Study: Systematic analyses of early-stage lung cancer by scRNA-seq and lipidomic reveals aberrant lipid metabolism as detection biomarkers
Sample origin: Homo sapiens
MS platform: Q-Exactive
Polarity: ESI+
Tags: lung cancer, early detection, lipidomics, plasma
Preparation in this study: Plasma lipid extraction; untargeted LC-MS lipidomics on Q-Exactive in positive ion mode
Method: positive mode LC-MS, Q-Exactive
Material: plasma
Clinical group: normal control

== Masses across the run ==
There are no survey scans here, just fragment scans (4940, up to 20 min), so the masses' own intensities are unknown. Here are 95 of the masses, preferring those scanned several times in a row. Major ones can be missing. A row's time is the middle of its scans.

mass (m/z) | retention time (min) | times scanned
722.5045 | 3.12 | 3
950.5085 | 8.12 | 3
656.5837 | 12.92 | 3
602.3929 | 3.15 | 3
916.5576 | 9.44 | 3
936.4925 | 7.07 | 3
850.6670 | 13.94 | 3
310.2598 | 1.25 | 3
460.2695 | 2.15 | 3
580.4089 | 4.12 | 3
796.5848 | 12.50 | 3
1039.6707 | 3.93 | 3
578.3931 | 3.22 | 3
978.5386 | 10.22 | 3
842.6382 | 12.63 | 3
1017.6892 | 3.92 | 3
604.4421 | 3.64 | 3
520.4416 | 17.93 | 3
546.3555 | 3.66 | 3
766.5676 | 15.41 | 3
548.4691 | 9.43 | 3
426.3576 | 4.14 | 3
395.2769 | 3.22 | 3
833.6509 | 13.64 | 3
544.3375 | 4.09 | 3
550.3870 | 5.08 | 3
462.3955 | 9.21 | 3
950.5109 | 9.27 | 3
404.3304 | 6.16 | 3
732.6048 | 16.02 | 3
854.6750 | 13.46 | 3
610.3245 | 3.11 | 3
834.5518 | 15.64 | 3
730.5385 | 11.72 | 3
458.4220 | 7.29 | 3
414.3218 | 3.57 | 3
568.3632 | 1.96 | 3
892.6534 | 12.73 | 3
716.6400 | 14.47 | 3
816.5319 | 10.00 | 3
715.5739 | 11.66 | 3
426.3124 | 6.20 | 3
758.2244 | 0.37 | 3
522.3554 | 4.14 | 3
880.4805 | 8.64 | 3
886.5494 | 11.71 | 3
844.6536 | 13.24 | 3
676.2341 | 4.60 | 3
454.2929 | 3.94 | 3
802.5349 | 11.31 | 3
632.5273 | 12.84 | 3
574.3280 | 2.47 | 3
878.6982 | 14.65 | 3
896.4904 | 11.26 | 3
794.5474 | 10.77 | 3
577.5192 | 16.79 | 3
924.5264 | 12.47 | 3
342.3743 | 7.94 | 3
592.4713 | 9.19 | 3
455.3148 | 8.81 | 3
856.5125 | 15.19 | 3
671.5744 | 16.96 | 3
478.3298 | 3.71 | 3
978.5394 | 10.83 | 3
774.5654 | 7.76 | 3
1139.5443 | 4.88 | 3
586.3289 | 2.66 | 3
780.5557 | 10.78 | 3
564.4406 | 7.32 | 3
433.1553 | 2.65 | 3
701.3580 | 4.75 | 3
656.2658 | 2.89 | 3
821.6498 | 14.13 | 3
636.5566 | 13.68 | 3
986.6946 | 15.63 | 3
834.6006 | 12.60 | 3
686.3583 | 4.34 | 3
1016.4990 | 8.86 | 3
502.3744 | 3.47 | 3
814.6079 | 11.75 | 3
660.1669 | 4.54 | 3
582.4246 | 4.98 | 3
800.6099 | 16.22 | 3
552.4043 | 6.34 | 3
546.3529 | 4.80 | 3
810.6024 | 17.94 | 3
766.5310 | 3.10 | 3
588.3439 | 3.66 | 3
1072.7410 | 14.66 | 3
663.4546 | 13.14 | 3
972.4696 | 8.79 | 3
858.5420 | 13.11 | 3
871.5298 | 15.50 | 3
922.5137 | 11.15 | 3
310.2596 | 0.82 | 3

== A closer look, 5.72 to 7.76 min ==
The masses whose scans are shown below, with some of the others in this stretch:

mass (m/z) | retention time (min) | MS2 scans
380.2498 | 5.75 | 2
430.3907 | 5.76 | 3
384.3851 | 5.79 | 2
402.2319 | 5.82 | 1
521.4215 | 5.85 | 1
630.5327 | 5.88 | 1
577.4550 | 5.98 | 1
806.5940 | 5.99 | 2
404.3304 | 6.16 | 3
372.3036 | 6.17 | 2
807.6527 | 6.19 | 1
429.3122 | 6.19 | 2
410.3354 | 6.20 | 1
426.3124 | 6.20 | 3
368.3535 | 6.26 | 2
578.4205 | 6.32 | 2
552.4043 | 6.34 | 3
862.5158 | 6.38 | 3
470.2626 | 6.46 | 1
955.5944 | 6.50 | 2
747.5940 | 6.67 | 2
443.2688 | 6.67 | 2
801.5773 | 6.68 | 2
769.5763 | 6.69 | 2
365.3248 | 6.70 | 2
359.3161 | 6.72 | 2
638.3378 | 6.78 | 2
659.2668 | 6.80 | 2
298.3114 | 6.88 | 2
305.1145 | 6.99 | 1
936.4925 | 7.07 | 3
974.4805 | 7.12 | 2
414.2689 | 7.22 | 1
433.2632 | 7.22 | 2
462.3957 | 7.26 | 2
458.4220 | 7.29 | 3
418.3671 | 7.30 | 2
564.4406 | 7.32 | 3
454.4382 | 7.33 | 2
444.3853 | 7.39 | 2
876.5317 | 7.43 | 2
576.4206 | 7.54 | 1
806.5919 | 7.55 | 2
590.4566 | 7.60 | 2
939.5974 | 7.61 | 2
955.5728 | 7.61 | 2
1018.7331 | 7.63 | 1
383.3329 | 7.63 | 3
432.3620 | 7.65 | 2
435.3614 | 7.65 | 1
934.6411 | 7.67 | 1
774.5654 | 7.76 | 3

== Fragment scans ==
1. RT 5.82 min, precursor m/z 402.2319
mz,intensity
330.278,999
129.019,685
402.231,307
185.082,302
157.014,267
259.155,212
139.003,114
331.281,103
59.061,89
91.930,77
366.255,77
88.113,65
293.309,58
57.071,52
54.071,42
By mass alone: 88.113 C5H14N+, 59.061 C2H7N2+, 57.071 C4H9+.

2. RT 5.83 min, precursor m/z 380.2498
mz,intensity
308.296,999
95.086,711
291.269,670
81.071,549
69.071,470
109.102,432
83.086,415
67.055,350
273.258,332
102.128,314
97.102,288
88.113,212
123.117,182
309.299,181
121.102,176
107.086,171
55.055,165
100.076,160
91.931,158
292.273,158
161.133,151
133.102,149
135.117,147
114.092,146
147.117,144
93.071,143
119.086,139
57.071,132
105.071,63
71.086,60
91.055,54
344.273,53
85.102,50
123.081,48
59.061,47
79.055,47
By mass alone: 119.086 C9H11+, 109.102 C8H13+, 107.086 C8H11+, 105.071 C8H9+, 102.128 C6H16N+, 97.102 C7H13+, 95.086 C7H11+, 93.071 C7H9+, 91.055 C7H7+, 88.113 C5H14N+, 85.102 C6H13+, 83.086 C6H11+, 81.071 C6H9+, 71.086 C5H11+, 69.071 C5H9+, 67.055 C5H7+, 57.071 C4H9+, 55.055 C4H7+.

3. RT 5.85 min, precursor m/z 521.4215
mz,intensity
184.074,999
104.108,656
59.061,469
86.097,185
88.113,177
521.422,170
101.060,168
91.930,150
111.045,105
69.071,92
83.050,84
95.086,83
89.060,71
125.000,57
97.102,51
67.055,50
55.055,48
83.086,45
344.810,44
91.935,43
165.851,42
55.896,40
By mass alone: 104.108 C5H14NO+, 97.102 C7H13+, 89.060 C4H9O2+, 88.113 C5H14N+, 86.097 C5H12N+, 69.071 C5H9+, 59.061 C2H7N2+.

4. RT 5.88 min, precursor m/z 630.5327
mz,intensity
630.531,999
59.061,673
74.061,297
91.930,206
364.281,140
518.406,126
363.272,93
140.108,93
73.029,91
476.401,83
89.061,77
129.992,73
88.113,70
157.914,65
By mass alone: 89.061 C4H9O2+, 88.113 C5H14N+, 74.061 C3H8NO+, 73.029 C3H5O2+, 59.061 C2H7N2+.

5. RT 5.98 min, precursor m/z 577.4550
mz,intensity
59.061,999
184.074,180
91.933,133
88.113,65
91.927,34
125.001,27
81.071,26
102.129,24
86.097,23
By mass alone: 88.113 C5H14N+, 59.061 C2H7N2+.

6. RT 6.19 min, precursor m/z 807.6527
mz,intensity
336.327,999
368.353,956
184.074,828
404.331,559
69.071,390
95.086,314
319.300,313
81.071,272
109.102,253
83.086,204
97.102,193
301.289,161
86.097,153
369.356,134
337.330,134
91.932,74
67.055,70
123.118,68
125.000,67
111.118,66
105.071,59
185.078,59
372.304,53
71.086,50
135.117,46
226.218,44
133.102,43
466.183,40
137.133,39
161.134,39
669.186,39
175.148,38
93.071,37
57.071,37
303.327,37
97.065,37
Possibly a dimer of the ion at 404.331. By mass alone: 123.118 C9H15+, 111.118 C8H15+, 109.102 C8H13+, 105.071 C8H9+, 97.102 C7H13+, 95.086 C7H11+, 86.097 C5H12N+, 83.086 C6H11+, 81.071 C6H9+, 69.071 C5H9+, 67.055 C5H7+.

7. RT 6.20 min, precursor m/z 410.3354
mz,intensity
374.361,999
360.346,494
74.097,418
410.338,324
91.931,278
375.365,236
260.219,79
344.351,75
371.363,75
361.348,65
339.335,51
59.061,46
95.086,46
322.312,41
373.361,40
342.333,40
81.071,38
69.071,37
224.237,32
Precursor loses HCl to 374.361. By mass alone: 74.097 C4H12N+.

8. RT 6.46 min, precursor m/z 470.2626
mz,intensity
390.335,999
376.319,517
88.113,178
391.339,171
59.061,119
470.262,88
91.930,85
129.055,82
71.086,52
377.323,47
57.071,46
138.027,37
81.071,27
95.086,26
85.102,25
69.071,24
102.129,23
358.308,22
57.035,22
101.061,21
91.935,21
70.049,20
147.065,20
Tentative composition C23H46BrNNaO2+.
Chance of each structure for C23H46BrNO2 [M+Na]+: 0.07 23-bromo-N-hydroxytricosanamide, O=C(CCCCCCCCCCCCCCCCCCCCCCBr)NO | 0.03 N-bromo-N-hydroxytricosanamide, CCCCCCCCCCCCCCCCCCCCCCC(=O)N(O)Br | 0.90 not listed
Assigned peaks: 57.071: C4H9+ | 71.086: C5H11+ | 88.113: C5H14N+ | 376.319: C22H43NNaO2+ (loss of CH3Br) | 390.335: C23H45NNaO2+ (loss of HBr) | 470.262: C23H46BrNNaO2+ precursor

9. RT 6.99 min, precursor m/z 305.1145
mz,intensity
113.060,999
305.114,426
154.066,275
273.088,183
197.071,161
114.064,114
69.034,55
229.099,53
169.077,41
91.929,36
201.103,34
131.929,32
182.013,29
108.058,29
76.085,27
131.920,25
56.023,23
Formula candidates: C15H17N2O5+, score 0.31.

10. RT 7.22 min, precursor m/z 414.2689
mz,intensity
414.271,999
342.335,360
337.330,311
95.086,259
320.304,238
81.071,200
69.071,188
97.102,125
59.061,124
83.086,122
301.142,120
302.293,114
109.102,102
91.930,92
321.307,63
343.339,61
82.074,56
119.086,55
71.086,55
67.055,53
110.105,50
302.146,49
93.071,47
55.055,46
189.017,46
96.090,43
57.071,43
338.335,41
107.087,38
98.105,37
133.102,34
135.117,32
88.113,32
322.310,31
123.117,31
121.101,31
Ion formula C24H38NaO4+; adduct and structure open. The selected precursor is its M+1 isotope peak.

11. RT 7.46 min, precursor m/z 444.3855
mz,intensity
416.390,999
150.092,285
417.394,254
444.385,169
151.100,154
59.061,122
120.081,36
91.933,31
Formula candidates: C29H50NO2+, score 0.55. Top candidate: [M+H]+ of C29H49NO2. Assuming C29H50NO2+: assigned ions: 416.390 C28H50NO+, 150.092 C9H12NO+.

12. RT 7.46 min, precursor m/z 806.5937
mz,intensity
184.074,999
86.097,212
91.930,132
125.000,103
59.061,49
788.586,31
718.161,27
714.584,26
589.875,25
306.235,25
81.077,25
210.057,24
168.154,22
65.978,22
A weak lead: PC 35:1;O2, C43H84NO10P, [M+H]+.
Assigned peaks: 86.097: C5H12N+ | 125.000: C2H6O4P+

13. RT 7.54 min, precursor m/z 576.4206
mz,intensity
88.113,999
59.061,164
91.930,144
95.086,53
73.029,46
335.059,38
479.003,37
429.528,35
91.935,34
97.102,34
By mass alone: 95.086 C7H11+, 88.113 C5H14N+, 59.061 C2H7N2+.

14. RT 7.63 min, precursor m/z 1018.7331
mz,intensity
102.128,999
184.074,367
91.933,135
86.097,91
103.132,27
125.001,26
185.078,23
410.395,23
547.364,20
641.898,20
By mass alone: 102.128 C6H16N+, 86.097 C5H12N+.

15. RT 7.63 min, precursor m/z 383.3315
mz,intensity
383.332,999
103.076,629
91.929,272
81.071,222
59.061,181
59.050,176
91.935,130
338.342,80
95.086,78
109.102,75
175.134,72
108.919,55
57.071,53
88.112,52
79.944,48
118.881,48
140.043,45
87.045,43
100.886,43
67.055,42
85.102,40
Tentative composition C27H43O+. The call may need more than this one scan.

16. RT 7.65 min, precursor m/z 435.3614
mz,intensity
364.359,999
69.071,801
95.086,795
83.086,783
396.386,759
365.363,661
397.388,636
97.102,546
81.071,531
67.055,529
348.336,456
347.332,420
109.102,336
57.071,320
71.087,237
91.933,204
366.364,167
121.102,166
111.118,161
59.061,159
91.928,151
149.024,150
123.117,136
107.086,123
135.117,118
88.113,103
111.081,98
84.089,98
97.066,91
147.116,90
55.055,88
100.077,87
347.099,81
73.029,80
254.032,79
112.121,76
By mass alone: 111.118 C8H15+, 109.102 C8H13+, 107.086 C8H11+, 97.102 C7H13+, 95.086 C7H11+, 88.113 C5H14N+, 83.086 C6H11+, 81.071 C6H9+, 73.029 C3H5O2+, 71.087 C5H11+, 69.071 C5H9+, 67.055 C5H7+, 59.061 C2H7N2+, 57.071 C4H9+, 55.055 C4H7+.

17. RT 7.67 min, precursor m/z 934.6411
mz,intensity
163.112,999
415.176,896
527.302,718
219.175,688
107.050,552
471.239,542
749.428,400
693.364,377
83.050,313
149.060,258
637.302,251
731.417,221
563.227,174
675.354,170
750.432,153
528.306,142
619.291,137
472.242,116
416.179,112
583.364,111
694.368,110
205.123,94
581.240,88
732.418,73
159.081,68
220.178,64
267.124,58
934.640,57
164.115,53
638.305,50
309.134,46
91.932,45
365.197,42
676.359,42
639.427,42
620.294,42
Likely CC(C)(C)c1cc(CCC(=O)OCC(CO)(COC(=O)CCc2cc(C(C)(C)C)c(O)c(C(C)(C)C)c2)COC(=O)CCc2cc(C(C)(C)C)c(O)c(C(C)(C)C)c2)cc(C(C)(C)C)c1O (C56H84O10, [M+NH4]+).
Chance of each structure for C56H84O10 [M+NH4]+: 0.75 CC(C)(C)c1cc(CCC(=O)OCC(CO)(COC(=O)CCc2cc(C(C)(C)C)c(O)c(C(C)(C)C)c2)COC(=O)CCc2cc(C(C)(C)C)c(O)c(C(C)(C)C)c2)cc(C(C)(C)C)c1O | 0.25 not listed
Assigned peaks: 83.050: C5H7O+ | 107.050: C7H7O+ hydroxybenzyl | 149.060: C9H9O2+ | 159.081: C11H11O+ | 163.112: C11H15O+ | 205.123: C13H17O2+ | 219.175: C15H23O+ from *Cc1cc(C(C)(C)C)c(O)c(C(C)(C)C)c1 | 267.124: C14H19O5+ | 309.134: C16H21O6+ | 365.197: C20H29O6+ | 415.176: C23H27O7+ | 527.302: C31H43O7+ | 581.240: C32H37O10+ | 583.364: C35H51O7+ | 637.302: C36H45O10+ | 639.427: C39H59O7+ | 693.364: C40H53O10+ | 749.428: C44H61O10+ | 934.640: C56H88NO10+ precursor

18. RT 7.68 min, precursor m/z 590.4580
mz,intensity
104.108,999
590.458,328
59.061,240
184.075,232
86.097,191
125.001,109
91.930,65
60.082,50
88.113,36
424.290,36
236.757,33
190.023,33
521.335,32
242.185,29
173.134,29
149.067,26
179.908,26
Ion formula C32H65NO6P+; adduct and structure open. Likely class: Glycerophospholipids.
Assigned peaks: 60.082: C3H10N+ | 86.097: C5H12N+ | 104.108: C5H14NO+ | 125.001: C2H6O4P+ | 590.458: C32H65NO6P+ precursor

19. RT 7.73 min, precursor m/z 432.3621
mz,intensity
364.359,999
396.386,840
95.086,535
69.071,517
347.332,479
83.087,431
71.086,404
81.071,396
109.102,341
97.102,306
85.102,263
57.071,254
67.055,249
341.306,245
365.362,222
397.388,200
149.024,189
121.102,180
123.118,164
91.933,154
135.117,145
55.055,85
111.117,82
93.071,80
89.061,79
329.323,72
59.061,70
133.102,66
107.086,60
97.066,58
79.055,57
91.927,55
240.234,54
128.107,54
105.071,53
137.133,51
Precursor loses HCl to 396.386. By mass alone: 123.118 C9H15+, 111.117 C8H15+, 109.102 C8H13+, 105.071 C8H9+, 97.102 C7H13+, 95.086 C7H11+, 93.071 C7H9+, 89.061 C4H9O2+, 85.102 C6H13+, 83.087 C6H11+, 81.071 C6H9+, 79.055 C6H7+, 71.086 C5H11+, 69.071 C5H9+, 67.055 C5H7+, 59.061 C2H7N2+, 57.071 C4H9+, 55.055 C4H7+.

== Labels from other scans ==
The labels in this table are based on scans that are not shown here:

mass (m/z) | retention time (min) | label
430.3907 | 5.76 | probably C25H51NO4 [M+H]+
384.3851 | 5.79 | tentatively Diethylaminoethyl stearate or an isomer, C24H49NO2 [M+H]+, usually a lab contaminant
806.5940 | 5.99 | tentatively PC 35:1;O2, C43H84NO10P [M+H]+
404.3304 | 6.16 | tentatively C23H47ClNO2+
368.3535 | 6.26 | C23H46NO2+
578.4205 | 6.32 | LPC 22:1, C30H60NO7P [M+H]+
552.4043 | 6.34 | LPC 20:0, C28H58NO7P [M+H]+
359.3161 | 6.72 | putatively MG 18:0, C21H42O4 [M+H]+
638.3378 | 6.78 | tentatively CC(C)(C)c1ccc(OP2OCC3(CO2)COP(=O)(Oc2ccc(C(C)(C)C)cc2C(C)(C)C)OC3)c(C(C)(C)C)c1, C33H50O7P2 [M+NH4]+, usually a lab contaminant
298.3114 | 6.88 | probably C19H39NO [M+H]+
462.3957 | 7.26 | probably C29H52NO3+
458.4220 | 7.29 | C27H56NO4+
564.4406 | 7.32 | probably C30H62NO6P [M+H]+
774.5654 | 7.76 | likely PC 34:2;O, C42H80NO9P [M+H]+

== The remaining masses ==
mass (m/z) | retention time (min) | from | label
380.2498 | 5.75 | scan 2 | unknown
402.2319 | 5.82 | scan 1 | unknown
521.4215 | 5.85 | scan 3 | unknown
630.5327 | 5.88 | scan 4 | unknown
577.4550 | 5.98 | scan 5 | unknown
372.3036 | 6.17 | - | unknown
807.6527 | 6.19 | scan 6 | unknown
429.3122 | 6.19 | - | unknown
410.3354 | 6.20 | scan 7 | unknown
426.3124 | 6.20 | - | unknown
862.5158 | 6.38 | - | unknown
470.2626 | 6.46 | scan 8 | tentatively C23H46BrNNaO2+
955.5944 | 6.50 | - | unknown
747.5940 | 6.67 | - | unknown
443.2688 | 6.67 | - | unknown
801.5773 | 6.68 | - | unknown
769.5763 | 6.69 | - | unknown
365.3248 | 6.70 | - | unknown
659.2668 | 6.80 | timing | probably [M+K]+ of the molecule that gives 638.3378 (C33H50O7P2), usually a lab contaminant
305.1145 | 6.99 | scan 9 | unknown
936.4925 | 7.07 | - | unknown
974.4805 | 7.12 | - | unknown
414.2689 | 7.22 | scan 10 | perhaps an isotope peak of C24H38NaO4+
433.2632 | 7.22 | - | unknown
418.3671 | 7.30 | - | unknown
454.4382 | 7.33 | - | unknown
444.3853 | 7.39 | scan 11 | unknown
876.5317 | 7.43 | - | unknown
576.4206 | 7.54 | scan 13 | unknown
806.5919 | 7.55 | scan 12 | tentatively PC 35:1;O2, C43H84NO10P [M+H]+
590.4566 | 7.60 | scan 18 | C32H65NO6P+
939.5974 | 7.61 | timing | probably [M+Na]+ of the molecule that gives 934.6411 (C56H84O10), usually a lab contaminant
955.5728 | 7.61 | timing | probably [M+K]+ of the molecule that gives 934.6411 (C56H84O10), usually a lab contaminant
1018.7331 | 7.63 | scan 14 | unknown
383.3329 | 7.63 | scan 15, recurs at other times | tentatively C27H43O+ (perhaps background, or a peak's tail)
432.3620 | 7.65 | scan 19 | unknown
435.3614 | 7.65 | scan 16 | unknown
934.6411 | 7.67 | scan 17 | likely CC(C)(C)c1cc(CCC(=O)OCC(CO)(COC(=O)CCc2cc(C(C)(C)C)c(O)c(C(C)(C)C)c2)COC(=O)CCc2cc(C(C)(C)C)c(O)c(C(C)(C)C)c2)cc(C(C)(C)C)c1O, C56H84O10 [M+NH4]+, usually a lab contaminant

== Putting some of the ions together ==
- At 6.78 min, 2 masses probably come from one molecule, tentatively CC(C)(C)c1ccc(OP2OCC3(CO2)COP(=O)(Oc2ccc(C(C)(C)C)cc2C(C)(C)C)OC3)c(C(C)(C)C)c1 (C33H50O7P2), usually a lab contaminant: 638.3378 [M+NH4]+ and 659.2668 [M+K]+.
- At 7.67 min, 3 masses probably come from one molecule, likely CC(C)(C)c1cc(CCC(=O)OCC(CO)(COC(=O)CCc2cc(C(C)(C)C)c(O)c(C(C)(C)C)c2)COC(=O)CCc2cc(C(C)(C)C)c(O)c(C(C)(C)C)c2)cc(C(C)(C)C)c1O (C56H84O10), usually a lab contaminant: 934.6411 [M+NH4]+, 939.5974 [M+Na]+ and 955.5728 [M+K]+.